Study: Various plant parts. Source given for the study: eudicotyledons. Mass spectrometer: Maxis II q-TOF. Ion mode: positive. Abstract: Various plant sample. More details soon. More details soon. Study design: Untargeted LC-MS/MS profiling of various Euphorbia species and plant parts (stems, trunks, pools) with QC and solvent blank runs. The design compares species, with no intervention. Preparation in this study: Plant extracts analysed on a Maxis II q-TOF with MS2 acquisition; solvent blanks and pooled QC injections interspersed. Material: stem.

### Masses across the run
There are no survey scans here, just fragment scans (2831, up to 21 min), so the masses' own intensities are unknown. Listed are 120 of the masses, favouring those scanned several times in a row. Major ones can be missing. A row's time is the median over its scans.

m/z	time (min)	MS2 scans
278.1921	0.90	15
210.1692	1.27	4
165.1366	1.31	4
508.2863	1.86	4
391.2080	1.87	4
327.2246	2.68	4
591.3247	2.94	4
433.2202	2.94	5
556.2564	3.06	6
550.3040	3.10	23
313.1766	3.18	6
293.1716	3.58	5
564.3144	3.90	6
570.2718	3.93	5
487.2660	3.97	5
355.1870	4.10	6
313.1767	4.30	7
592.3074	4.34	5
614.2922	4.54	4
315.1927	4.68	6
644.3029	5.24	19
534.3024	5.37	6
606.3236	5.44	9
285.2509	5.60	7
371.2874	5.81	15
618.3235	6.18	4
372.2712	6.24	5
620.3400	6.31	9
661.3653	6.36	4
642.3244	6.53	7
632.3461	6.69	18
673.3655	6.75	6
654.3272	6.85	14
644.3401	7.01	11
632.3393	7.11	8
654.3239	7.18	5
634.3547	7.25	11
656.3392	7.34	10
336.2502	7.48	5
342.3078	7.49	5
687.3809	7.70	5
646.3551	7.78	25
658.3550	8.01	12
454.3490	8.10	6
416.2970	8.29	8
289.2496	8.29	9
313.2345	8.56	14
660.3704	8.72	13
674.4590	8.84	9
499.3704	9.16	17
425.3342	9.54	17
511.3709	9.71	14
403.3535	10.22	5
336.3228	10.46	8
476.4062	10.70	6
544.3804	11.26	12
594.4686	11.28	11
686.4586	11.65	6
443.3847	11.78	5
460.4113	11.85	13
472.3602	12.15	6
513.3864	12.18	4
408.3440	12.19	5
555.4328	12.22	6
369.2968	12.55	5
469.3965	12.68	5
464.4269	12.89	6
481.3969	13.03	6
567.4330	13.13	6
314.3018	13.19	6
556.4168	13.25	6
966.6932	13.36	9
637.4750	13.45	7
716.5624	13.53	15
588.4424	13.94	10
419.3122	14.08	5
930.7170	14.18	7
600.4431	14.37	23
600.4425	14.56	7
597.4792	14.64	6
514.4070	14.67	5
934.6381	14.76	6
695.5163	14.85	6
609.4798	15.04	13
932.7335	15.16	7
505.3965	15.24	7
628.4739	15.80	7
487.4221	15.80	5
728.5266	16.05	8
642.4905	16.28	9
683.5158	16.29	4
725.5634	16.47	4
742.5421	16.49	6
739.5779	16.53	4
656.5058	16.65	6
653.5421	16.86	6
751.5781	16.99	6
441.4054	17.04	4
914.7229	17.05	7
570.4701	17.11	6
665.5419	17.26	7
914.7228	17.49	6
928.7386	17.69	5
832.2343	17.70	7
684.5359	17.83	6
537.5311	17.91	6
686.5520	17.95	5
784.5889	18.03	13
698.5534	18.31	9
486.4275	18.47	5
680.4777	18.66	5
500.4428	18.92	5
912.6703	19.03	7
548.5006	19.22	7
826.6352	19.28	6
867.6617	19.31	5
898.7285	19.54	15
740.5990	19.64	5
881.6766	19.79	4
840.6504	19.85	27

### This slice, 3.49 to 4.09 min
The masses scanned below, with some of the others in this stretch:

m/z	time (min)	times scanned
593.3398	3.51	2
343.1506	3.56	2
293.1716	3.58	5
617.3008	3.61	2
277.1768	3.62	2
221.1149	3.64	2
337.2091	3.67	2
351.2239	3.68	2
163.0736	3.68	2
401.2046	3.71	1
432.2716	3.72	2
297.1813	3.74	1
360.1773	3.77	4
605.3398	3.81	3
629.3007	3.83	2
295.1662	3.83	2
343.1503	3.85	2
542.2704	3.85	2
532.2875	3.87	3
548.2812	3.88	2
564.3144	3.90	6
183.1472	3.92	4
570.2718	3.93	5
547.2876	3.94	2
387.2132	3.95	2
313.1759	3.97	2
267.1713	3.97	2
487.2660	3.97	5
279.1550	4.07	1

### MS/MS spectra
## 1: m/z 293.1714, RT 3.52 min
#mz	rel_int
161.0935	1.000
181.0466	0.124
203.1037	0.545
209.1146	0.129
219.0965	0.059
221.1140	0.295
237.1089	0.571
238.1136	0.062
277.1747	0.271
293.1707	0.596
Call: Precursor loses C4H8 to 237.1089. Formula candidates: C12H25N2O6+, score 0.87. Top candidate: [M+H]+ of C12H24N2O6. Assuming C12H25N2O6+: peaks explained: 237.1089 C8H17N2O6+, 221.1140 C8H17N2O5+, 219.0965 C8H15N2O5+, 203.1037 C8H15N2O4+, 181.0466 C4H9N2O6+, 161.0935 C6H13N2O3+.

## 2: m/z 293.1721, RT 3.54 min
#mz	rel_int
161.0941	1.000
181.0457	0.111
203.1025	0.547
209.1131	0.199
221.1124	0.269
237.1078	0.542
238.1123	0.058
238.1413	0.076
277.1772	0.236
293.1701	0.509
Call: Precursor loses C4H8 to 237.1078. Formula candidates: C12H25N2O6+, score 0.30.

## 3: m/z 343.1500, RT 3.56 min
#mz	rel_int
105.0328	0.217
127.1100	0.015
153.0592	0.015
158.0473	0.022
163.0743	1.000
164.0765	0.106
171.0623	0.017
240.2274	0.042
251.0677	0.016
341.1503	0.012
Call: Tentatively Di(propylene glycol) dibenzoate, CC(COCC(C)OC(=O)c1ccccc1)OC(=O)c1ccccc1 (C20H22O5, [M+H]+).
Candidates for C20H22O5 [M+H]+, with the chance of each:
- Di(propylene glycol) dibenzoate, CC(COCC(C)OC(=O)c1ccccc1)OC(=O)c1ccccc1, p=0.61
- 2-(2-benzoyloxypropoxy)propyl benzoate, CC(COC(=O)c1ccccc1)OCC(C)OC(=O)c1ccccc1, p=0.11
- 3-(3-benzoyloxypropoxy)propyl benzoate, O=C(OCCCOCCCOC(=O)c1ccccc1)c1ccccc1, p=0.10
- 2-(1-benzoyloxypropan-2-yloxy)propyl benzoate, CC(COC(=O)c1ccccc1)OC(C)COC(=O)c1ccccc1, p=0.09
- something else, p=0.09
Peaks:
- 105.0328 C7H5O+
- 163.0743 C10H11O2+

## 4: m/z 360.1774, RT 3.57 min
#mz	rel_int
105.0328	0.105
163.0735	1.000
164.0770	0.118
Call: Tentatively Di(propylene glycol) dibenzoate, CC(COCC(C)OC(=O)c1ccccc1)OC(=O)c1ccccc1 (C20H22O5, [M+NH4]+).
Candidates for C20H22O5 [M+NH4]+, with the chance of each:
- Di(propylene glycol) dibenzoate, CC(COCC(C)OC(=O)c1ccccc1)OC(=O)c1ccccc1, p=0.63
- 2-(2-benzoyloxypropoxy)propyl benzoate, CC(COC(=O)c1ccccc1)OCC(C)OC(=O)c1ccccc1, p=0.14
- 2-(1-benzoyloxypropan-2-yloxy)propyl benzoate, CC(COC(=O)c1ccccc1)OC(C)COC(=O)c1ccccc1, p=0.06
- 3-(3-benzoyloxypropoxy)propyl benzoate, O=C(OCCCOCCCOC(=O)c1ccccc1)c1ccccc1, p=0.04
- something else, p=0.13
Peaks:
- 105.0328 C7H5O+
- 163.0735 C10H11O2+

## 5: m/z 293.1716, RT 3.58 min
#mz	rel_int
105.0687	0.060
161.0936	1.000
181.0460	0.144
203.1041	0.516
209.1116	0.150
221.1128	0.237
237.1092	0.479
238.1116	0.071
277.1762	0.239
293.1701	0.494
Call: Precursor loses C4H8 to 237.1092. Formula candidates: C12H25N2O6+, score 0.76. Top candidate: [M+H]+ of C12H24N2O6. Assuming C12H25N2O6+: assigned product ions: 237.1092 C8H17N2O6+, 221.1128 C8H17N2O5+, 209.1116 C7H17N2O5+, 203.1041 C8H15N2O4+, 181.0460 C4H9N2O6+, 161.0936 C6H13N2O3+, 105.0687 C8H9+.

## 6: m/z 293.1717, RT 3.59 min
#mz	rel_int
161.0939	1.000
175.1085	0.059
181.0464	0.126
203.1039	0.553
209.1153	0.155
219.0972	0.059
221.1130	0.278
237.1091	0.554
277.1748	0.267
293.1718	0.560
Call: Ion C17H25O4+, likely [M+H]+ of C17H24O4; structure open.
Peaks:
- 161.0939 C11H13O+
- 203.1039 C13H15O2+
- 209.1153 C12H17O3+
- 237.1091 C13H17O4+
- 293.1718 C17H25O4+ (precursor)

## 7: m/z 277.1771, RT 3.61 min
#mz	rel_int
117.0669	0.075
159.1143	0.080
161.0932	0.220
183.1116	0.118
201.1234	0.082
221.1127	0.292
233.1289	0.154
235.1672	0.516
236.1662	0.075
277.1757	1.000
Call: The ion is C17H25O3+. This scan alone may not settle the call.

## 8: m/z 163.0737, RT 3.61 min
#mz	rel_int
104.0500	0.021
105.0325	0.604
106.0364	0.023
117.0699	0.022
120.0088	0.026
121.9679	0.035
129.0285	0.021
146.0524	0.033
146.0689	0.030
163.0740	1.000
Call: Ion formula probably C10H11O2+. This scan alone may not settle the call.
Candidates, with the chance of each:
- Allyl benzoate, C=CCOC(=O)c1ccccc1 as [M+H]+, p=0.27
- Benzoylacetone, CC(=O)CC(=O)c1ccccc1 as [M+H]+, p=0.08
- 3-hydroxypropyl benzoate, O=C(OCCCO)c1ccccc1 as [M+H-H2O]+, p=0.04
- something else, p=0.61
Peaks:
- 105.0325 C7H5O+
- 163.0740 C10H11O2+ (precursor)

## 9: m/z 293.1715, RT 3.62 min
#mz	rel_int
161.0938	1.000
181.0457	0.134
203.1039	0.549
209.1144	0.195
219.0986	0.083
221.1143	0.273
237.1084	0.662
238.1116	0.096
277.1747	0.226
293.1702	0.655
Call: Precursor loses C4H8 to 237.1084.

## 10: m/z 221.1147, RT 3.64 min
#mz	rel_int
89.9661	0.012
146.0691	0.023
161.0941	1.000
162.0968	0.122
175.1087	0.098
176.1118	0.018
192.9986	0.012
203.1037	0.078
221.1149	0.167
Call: Ion formula probably C13H17O3+. This ion alone may not settle the call.
Peaks:
- 161.0941 C11H13O+
- 221.1149 C13H17O3+ (precursor)

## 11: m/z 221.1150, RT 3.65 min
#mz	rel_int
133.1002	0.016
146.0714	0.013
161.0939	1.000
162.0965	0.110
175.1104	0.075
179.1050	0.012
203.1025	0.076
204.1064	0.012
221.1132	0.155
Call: The ion is C13H17O3+.
Peaks:
- 161.0939 C11H13O+
- 175.1104 C12H15O+

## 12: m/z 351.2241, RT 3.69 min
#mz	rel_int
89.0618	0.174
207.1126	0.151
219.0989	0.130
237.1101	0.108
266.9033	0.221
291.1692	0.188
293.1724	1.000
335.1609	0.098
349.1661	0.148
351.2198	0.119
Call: Unknown.

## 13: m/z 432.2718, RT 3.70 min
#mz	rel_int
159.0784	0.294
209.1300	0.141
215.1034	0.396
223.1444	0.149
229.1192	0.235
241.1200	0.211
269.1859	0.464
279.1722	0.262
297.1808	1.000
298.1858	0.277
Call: Ion C25H38NO5+, likely [M+NH4]+ of C25H34O5; structure open.
Peaks:
- 159.0784 C11H11O+
- 209.1300 C16H17+
- 229.1192 C15H17O2+
- 241.1200 C16H17O2+
- 297.1808 C20H25O2+

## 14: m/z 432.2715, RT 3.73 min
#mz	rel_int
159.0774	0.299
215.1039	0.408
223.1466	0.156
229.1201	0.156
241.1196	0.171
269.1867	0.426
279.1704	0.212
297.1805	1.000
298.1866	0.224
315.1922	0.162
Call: Ion C25H38NO5+, likely [M+NH4]+ of C25H34O5; structure open. Much of the strong signal is not assigned to this ion.

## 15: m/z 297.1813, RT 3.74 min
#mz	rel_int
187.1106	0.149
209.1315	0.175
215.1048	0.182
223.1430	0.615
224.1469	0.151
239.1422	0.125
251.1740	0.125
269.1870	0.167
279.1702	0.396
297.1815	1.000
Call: Ion formula probably C20H25O2+. This scan alone may not settle the call.

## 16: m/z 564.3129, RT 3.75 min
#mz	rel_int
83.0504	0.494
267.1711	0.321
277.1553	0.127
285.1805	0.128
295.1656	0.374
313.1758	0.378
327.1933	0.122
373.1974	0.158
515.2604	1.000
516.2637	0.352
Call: Ion formula probably C30H46NO9+.
Peaks:
- 83.0504 C5H7O+
- 267.1711 C19H23O+
- 277.1553 C20H21O+
- 295.1656 C20H23O2+
- 313.1758 C20H25O3+
- 327.1933 C21H27O3+
- 373.1974 C22H29O5+
- 515.2604 C29H39O8+

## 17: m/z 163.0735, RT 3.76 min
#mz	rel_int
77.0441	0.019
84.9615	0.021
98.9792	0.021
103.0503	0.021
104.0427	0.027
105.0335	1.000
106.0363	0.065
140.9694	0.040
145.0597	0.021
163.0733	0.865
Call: The ion is C10H11O2+. This scan alone may not settle the call.
Candidates for C10H10O2 [M+H]+, with the chance of each:
- Benzoylacetone, CC(=O)CC(=O)c1ccccc1, p=0.39
- Allyl benzoate, C=CCOC(=O)c1ccccc1, p=0.08
- something else, p=0.53
Peaks:
- 105.0335 C7H5O+
- 163.0733 C10H11O2+ (precursor)

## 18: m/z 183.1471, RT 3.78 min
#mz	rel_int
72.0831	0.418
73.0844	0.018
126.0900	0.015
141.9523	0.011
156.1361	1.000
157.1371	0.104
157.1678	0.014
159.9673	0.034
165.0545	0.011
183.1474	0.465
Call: Ion C10H19N2O+, likely [M+H]+ of C10H18N2O; structure open.
Candidates, with the chance of each:
- N-(1-cyano-2-methylpropyl)-3-methylbutanamide, CC(C)CC(=O)NC(C#N)C(C)C as [M+H]+, p=0.08
- Valrocemide, CCCC(CCC)C(=O)NCC(N)=O as [M+H-H2O]+, p=0.04
- N-(1-cyano-2-methylpropyl)-2,2-dimethylpropanamide, CC(C)C(C#N)NC(=O)C(C)(C)C as [M+H]+, p=0.04
- something else, p=0.84
Peaks:
- 156.1361 C9H18NO+
- 183.1474 C10H19N2O+ (precursor)

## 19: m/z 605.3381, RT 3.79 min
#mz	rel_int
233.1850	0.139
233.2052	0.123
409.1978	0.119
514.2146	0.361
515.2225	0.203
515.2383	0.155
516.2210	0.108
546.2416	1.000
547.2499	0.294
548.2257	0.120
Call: Ion formula probably C32H49N2O9+. This ion alone may not settle the call. Much of the strong signal is not assigned to this ion.

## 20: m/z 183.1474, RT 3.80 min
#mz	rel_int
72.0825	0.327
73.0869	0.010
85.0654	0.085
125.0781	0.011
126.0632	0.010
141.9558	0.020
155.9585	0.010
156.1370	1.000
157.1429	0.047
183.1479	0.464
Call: Ion C10H19N2O+, likely [M+H]+ of C10H18N2O; structure open.
Candidates, with the chance of each:
- N-(1-cyano-2-methylpropyl)-3-methylbutanamide, CC(C)CC(=O)NC(C#N)C(C)C as [M+H]+, p=0.08
- Valrocemide, CCCC(CCC)C(=O)NCC(N)=O as [M+H-H2O]+, p=0.04
- N-(1-cyano-2-methylpropyl)-2,2-dimethylpropanamide, CC(C)C(C#N)NC(=O)C(C)(C)C as [M+H]+, p=0.04
- something else, p=0.84
Peaks:
- 72.0825 C4H10N+
- 85.0654 C5H9O+
- 156.1370 C9H18NO+
- 183.1479 C10H19N2O+ (precursor)

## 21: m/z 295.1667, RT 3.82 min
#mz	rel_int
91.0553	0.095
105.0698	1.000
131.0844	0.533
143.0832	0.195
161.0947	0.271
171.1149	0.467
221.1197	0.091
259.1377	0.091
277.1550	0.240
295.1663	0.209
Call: The ion is C20H23O2+. Possibly formed in the source.
Peaks:
- 91.0553 C7H7+
- 105.0698 C8H9+
- 131.0844 C10H11+
- 161.0947 C11H13O+
- 171.1149 C13H15+
- 277.1550 C20H21O+
- 295.1663 C20H23O2+ (precursor)

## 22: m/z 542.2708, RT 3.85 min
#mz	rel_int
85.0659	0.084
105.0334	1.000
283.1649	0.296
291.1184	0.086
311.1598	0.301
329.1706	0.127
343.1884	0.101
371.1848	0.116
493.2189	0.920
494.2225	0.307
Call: Formula candidates: C28H41NNaO8+, score 0.11.

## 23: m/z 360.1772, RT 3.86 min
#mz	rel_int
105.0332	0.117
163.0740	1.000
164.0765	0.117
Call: Tentatively Di(propylene glycol) dibenzoate, CC(COCC(C)OC(=O)c1ccccc1)OC(=O)c1ccccc1 (C20H22O5, [M+NH4]+). Class: Benzene and substituted derivatives.
Candidates for C20H22O5 [M+NH4]+, with the chance of each:
- Di(propylene glycol) dibenzoate, CC(COCC(C)OC(=O)c1ccccc1)OC(=O)c1ccccc1, p=0.63
- 2-(2-benzoyloxypropoxy)propyl benzoate, CC(COC(=O)c1ccccc1)OCC(C)OC(=O)c1ccccc1, p=0.14
- 2-(1-benzoyloxypropan-2-yloxy)propyl benzoate, CC(COC(=O)c1ccccc1)OC(C)COC(=O)c1ccccc1, p=0.06
- 3-(3-benzoyloxypropoxy)propyl benzoate, O=C(OCCCOCCCOC(=O)c1ccccc1)c1ccccc1, p=0.04
- something else, p=0.13
Peaks:
- 105.0332 C7H5O+
- 163.0740 C10H11O2+

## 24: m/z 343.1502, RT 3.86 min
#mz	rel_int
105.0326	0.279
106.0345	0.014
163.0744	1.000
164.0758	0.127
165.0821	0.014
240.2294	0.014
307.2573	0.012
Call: This mass peaks at the same time as that of scan 4, and the two masses fit one molecule, C20H22O5, as [M+NH4]+ there and [M+H]+ here. Tentatively Di(propylene glycol) dibenzoate, CC(COCC(C)OC(=O)c1ccccc1)OC(=O)c1ccccc1 (C20H22O5, [M+H]+).
Candidates for C20H22O5 [M+H]+, with the chance of each:
- Di(propylene glycol) dibenzoate, CC(COCC(C)OC(=O)c1ccccc1)OC(=O)c1ccccc1, p=0.61
- 2-(2-benzoyloxypropoxy)propyl benzoate, CC(COC(=O)c1ccccc1)OCC(C)OC(=O)c1ccccc1, p=0.11
- 3-(3-benzoyloxypropoxy)propyl benzoate, O=C(OCCCOCCCOC(=O)c1ccccc1)c1ccccc1, p=0.10
- 2-(1-benzoyloxypropan-2-yloxy)propyl benzoate, CC(COC(=O)c1ccccc1)OC(C)COC(=O)c1ccccc1, p=0.09
- something else, p=0.09
Peaks:
- 105.0326 C7H5O+
- 163.0744 C10H11O2+

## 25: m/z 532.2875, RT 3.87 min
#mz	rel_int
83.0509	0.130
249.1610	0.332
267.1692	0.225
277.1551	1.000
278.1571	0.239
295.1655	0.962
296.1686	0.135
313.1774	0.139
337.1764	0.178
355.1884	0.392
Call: Ion formula probably C29H42NO8+. This scan alone may not settle the call.
Peaks:
- 249.1610 C19H21+
- 277.1551 C20H21O+
- 295.1655 C20H23O2+
- 313.1774 C20H25O3+
- 337.1764 C22H25O3+
- 355.1884 C22H27O4+

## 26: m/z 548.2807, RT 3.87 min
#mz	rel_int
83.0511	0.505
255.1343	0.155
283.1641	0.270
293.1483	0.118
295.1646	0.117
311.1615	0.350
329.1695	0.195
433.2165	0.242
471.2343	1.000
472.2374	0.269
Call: The ion is C29H42NO9+. This scan alone may not settle the call.
Peaks:
- 311.1615 C20H23O3+
- 433.2165 C24H33O7+
- 471.2343 C27H35O7+

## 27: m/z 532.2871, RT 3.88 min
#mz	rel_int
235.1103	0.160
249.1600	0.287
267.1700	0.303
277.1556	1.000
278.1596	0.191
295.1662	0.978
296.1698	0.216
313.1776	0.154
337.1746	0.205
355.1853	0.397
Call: Ion formula probably C29H42NO8+. This scan alone may not settle the call.
Peaks:
- 235.1103 C17H15O+
- 277.1556 C20H21O+
- 295.1662 C20H23O2+
- 313.1776 C20H25O3+

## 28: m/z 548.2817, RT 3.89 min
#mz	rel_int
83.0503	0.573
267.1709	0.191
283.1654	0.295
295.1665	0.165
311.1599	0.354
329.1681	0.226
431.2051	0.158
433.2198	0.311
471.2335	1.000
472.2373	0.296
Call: Ion formula probably C29H42NO9+. This scan alone may not settle the call.
Peaks:
- 83.0503 C5H7O+
- 267.1709 C19H23O+
- 283.1654 C19H23O2+
- 295.1665 C20H23O2+
- 311.1599 C20H23O3+
- 431.2051 C24H31O7+
- 433.2198 C24H33O7+
- 471.2335 C27H35O7+

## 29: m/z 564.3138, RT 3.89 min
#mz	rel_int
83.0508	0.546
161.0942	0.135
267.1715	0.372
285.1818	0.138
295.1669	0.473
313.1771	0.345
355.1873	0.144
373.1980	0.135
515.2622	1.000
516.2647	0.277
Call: Ion C30H46NO9+, likely [M+NH4]+ of C30H42O9; structure open.
Candidates for C30H42O9 [M+NH4]+, with the chance of each:
- CC=C(C)C(=O)OC1C(C)=CC23OC2(CC(C)C3OC(C)=O)C(=O)C(C)C(OC(C)=O)C2C(C1OC)C2(C)C, p=0.09
- CC=C(C)C(=O)OC1C(C)C(=O)C23CC(C)C(OC(C)=O)C2(C=C(C)C(OC(C)=O)C(OC)C2C1C2(C)C)O3 (in silico), p=0.05
- something else, p=0.86
Peaks:
- 83.0508 C5H7O+
- 161.0942 C11H13O+
- 267.1715 C19H23O+
- 285.1818 C19H25O2+
- 295.1669 C20H23O2+
- 313.1771 C20H25O3+
- 355.1873 C22H27O4+
- 373.1980 C22H29O5+
- 515.2622 C29H39O8+

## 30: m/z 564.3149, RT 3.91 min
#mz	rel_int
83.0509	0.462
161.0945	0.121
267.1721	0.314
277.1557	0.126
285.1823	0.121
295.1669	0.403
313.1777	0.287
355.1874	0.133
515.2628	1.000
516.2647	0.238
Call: Ion C30H46NO9+, likely [M+NH4]+ of C30H42O9; structure open.
Candidates for C30H42O9 [M+NH4]+, with the chance of each:
- CC=C(C)C(=O)OC1C(C)=CC23OC2(CC(C)C3OC(C)=O)C(=O)C(C)C(OC(C)=O)C2C(C1OC)C2(C)C, p=0.09
- CC=C(C)C(=O)OC1C(C)C(=O)C23CC(C)C(OC(C)=O)C2(C=C(C)C(OC(C)=O)C(OC)C2C1C2(C)C)O3 (in silico), p=0.05
- something else, p=0.86
Peaks:
- 161.0945 C11H13O+
- 267.1721 C19H23O+
- 277.1557 C20H21O+
- 285.1823 C19H25O2+
- 295.1669 C20H23O2+
- 313.1777 C20H25O3+
- 355.1874 C22H27O4+
- 515.2628 C29H39O8+

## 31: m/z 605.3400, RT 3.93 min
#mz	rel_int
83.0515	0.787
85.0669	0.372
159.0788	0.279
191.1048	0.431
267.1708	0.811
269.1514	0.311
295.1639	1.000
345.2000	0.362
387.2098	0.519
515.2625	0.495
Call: Ion formula probably C32H49N2O9+. This ion alone may not settle the call.
Peaks:
- 159.0788 C11H11O+
- 191.1048 C12H15O2+
- 295.1639 C15H23N2O4+
- 345.2000 C16H29N2O6+
- 387.2098 C18H31N2O7+
- 515.2625 C29H39O8+

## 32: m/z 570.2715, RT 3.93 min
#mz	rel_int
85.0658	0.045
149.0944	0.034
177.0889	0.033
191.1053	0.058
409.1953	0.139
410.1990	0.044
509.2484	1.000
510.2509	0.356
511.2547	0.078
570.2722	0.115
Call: Ion formula probably C31H40NO9+. This scan alone may not settle the call.
Peaks:
- 85.0658 C5H9O+
- 191.1053 C12H15O2+
- 409.1953 C25H29O5+
- 509.2484 C30H37O7+
- 570.2722 C31H40NO9+ (precursor)

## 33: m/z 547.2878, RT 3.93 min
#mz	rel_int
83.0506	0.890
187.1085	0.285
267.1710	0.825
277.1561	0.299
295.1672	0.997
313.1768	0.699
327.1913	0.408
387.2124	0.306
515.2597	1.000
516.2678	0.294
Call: Comes out with scan 29, and together they fit one molecule, C30H42O9, as [M+NH4]+ there and [M+H]+ here. That would make the ion C30H43O9+.
Candidates for C30H42O9 [M+H]+, with the chance of each:
- CC=C(C)C(=O)OC1C(C)=CC23OC2(CC(C)C3OC(C)=O)C(=O)C(C)C(OC(C)=O)C2C(C1OC)C2(C)C, p=0.31
- something else, p=0.69
Peaks:
- 83.0506 C5H7O+
- 267.1710 C19H23O+
- 277.1561 C20H21O+
- 295.1672 C20H23O2+
- 313.1768 C20H25O3+
- 327.1913 C21H27O3+
- 387.2124 C23H31O5+
- 515.2597 C29H39O8+

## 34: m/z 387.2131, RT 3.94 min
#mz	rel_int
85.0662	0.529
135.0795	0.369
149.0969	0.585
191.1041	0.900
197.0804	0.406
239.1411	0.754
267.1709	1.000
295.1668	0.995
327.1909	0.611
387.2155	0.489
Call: Ion formula probably C21H32NaO5+. This ion alone may not settle the call.
Peaks:
- 85.0662 C5H9O+
- 149.0969 C10H13O+
- 239.1411 C15H20NaO+
- 327.1909 C19H28NaO3+
- 387.2155 C21H32NaO5+ (precursor)

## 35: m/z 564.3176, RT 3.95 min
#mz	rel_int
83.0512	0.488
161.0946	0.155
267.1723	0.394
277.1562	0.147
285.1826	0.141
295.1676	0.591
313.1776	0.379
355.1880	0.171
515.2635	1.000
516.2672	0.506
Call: Ion C30H46NO9+, likely [M+NH4]+ of C30H42O9; structure open.
Candidates for C30H42O9 [M+NH4]+, with the chance of each:
- CC=C(C)C(=O)OC1C(C)=CC23OC2(CC(C)C3OC(C)=O)C(=O)C(C)C(OC(C)=O)C2C(C1OC)C2(C)C, p=0.09
- CC=C(C)C(=O)OC1C(C)C(=O)C23CC(C)C(OC(C)=O)C2(C=C(C)C(OC(C)=O)C(OC)C2C1C2(C)C)O3 (in silico), p=0.05
- something else, p=0.86
Peaks:
- 161.0946 C11H13O+
- 267.1723 C19H23O+
- 277.1562 C20H21O+
- 285.1826 C19H25O2+
- 295.1676 C20H23O2+
- 313.1776 C20H25O3+
- 355.1880 C22H27O4+
- 515.2635 C29H39O8+

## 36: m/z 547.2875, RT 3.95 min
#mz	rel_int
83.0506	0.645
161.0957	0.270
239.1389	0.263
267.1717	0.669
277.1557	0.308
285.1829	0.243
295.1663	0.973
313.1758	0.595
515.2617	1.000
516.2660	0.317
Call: Elutes with scan 29, and the two masses fit one molecule, C30H42O9, as [M+NH4]+ there and [M+H]+ here. So this ion is probably C30H43O9+.
Peaks:
- 83.0506 C5H7O+
- 161.0957 C11H13O+
- 267.1717 C19H23O+
- 277.1557 C20H21O+
- 285.1829 C19H25O2+
- 295.1663 C20H23O2+
- 313.1758 C20H25O3+
- 515.2617 C29H39O8+

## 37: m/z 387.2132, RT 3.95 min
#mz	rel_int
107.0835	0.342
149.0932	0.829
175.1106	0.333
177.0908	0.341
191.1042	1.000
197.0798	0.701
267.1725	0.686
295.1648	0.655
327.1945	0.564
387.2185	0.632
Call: Precursor loses C2H4O2 to 327.1945.

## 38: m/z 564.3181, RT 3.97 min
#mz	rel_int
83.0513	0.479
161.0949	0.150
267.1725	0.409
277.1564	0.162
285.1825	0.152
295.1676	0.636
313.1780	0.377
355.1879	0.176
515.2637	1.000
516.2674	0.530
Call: Ion C30H46NO9+, likely [M+NH4]+ of C30H42O9; structure open.
Candidates for C30H42O9 [M+NH4]+, with the chance of each:
- CC=C(C)C(=O)OC1C(C)=CC23OC2(CC(C)C3OC(C)=O)C(=O)C(C)C(OC(C)=O)C2C(C1OC)C2(C)C, p=0.09
- CC=C(C)C(=O)OC1C(C)C(=O)C23CC(C)C(OC(C)=O)C2(C=C(C)C(OC(C)=O)C(OC)C2C1C2(C)C)O3 (in silico), p=0.05
- something else, p=0.86
Peaks:
- 161.0949 C11H13O+
- 267.1725 C19H23O+
- 277.1564 C20H21O+
- 285.1825 C19H25O2+
- 295.1676 C20H23O2+
- 313.1780 C20H25O3+
- 355.1879 C22H27O4+
- 515.2637 C29H39O8+

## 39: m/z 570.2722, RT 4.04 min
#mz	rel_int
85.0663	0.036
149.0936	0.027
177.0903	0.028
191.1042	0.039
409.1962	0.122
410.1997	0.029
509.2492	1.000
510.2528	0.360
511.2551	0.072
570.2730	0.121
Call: Ion formula probably C31H40NO9+. This scan alone may not settle the call.
Peaks:
- 409.1962 C25H29O5+
- 509.2492 C30H37O7+
- 570.2730 C31H40NO9+ (precursor)

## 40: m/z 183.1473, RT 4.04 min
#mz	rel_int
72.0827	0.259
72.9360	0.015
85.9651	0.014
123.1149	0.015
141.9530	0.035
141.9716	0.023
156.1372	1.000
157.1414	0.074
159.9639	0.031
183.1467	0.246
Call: Ion C10H19N2O+, likely [M+H]+ of C10H18N2O; structure open. This scan alone may not settle the call.
Candidates, with the chance of each:
- N-(1-cyano-2-methylpropyl)-3-methylbutanamide, CC(C)CC(=O)NC(C#N)C(C)C as [M+H]+, p=0.07
- Valrocemide, CCCC(CCC)C(=O)NCC(N)=O as [M+H-H2O]+, p=0.03
- N-(1-cyano-2-methylpropyl)-2,2-dimethylpropanamide, CC(C)C(C#N)NC(=O)C(C)(C)C as [M+H]+, p=0.03
- something else, p=0.87
Peaks:
- 156.1372 C9H18NO+
- 183.1467 C10H19N2O+ (precursor)

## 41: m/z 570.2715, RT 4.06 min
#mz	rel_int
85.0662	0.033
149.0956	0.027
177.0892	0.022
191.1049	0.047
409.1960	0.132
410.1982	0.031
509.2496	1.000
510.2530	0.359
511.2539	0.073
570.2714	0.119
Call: The ion is C31H40NO9+. Class: Prenol lipids. This scan alone may not settle the call.
Peaks:
- 191.1049 C12H15O2+
- 409.1960 C25H29O5+
- 509.2496 C30H37O7+
- 570.2714 C31H40NO9+ (precursor)

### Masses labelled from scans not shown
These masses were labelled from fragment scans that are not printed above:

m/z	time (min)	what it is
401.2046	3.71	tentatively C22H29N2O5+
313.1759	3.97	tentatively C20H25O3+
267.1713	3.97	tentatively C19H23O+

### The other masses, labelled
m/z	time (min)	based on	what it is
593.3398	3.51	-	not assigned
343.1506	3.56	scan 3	tentatively Di(propylene glycol) dibenzoate, C20H22O5 [M+H]+, usually a lab contaminant
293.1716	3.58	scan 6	probably C17H24O4 [M+H]+
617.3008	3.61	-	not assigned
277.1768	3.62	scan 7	probably C17H25O3+
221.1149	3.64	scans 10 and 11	tentatively C13H17O3+
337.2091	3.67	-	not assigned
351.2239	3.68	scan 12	not assigned
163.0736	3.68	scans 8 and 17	tentatively C10H11O2+
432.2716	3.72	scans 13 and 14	probably C25H34O5 [M+NH4]+
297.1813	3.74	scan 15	tentatively C20H25O2+
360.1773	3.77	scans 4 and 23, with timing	probably [M+NH4]+ of the molecule that gives 343.1503 (tentatively Di(propylene glycol) dibenzoate), usually a lab contaminant
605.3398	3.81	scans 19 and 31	tentatively C32H49N2O9+ (the spectrum may be mixed)
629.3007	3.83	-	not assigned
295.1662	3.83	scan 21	C20H23O2+
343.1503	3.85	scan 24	tentatively Di(propylene glycol) dibenzoate, C20H22O5 [M+H]+, usually a lab contaminant
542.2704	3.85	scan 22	not assigned
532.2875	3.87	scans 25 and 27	tentatively C29H42NO8+
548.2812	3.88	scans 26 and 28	probably C29H42NO9+
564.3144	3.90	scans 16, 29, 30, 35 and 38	probably C30H42O9 [M+NH4]+
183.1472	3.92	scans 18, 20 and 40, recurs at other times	probably C10H18N2O [M+H]+ (perhaps background, or a peak's tail)
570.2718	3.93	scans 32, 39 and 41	tentatively C31H40NO9+
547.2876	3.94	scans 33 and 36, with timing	probably [M+H]+ of the molecule that gives 564.3144 (C30H42O9)
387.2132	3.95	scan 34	tentatively C21H32NaO5+
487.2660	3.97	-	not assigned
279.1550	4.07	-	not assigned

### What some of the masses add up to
- At 3.85 min, 2 masses probably come from one molecule, tentatively Di(propylene glycol) dibenzoate (C20H22O5), usually a lab contaminant: 343.1503 [M+H]+ and 360.1773 [M+NH4]+.
- At 3.90 min, 2 masses probably come from one molecule, C30H42O9: 564.3144 [M+NH4]+ and 547.2876 [M+H]+.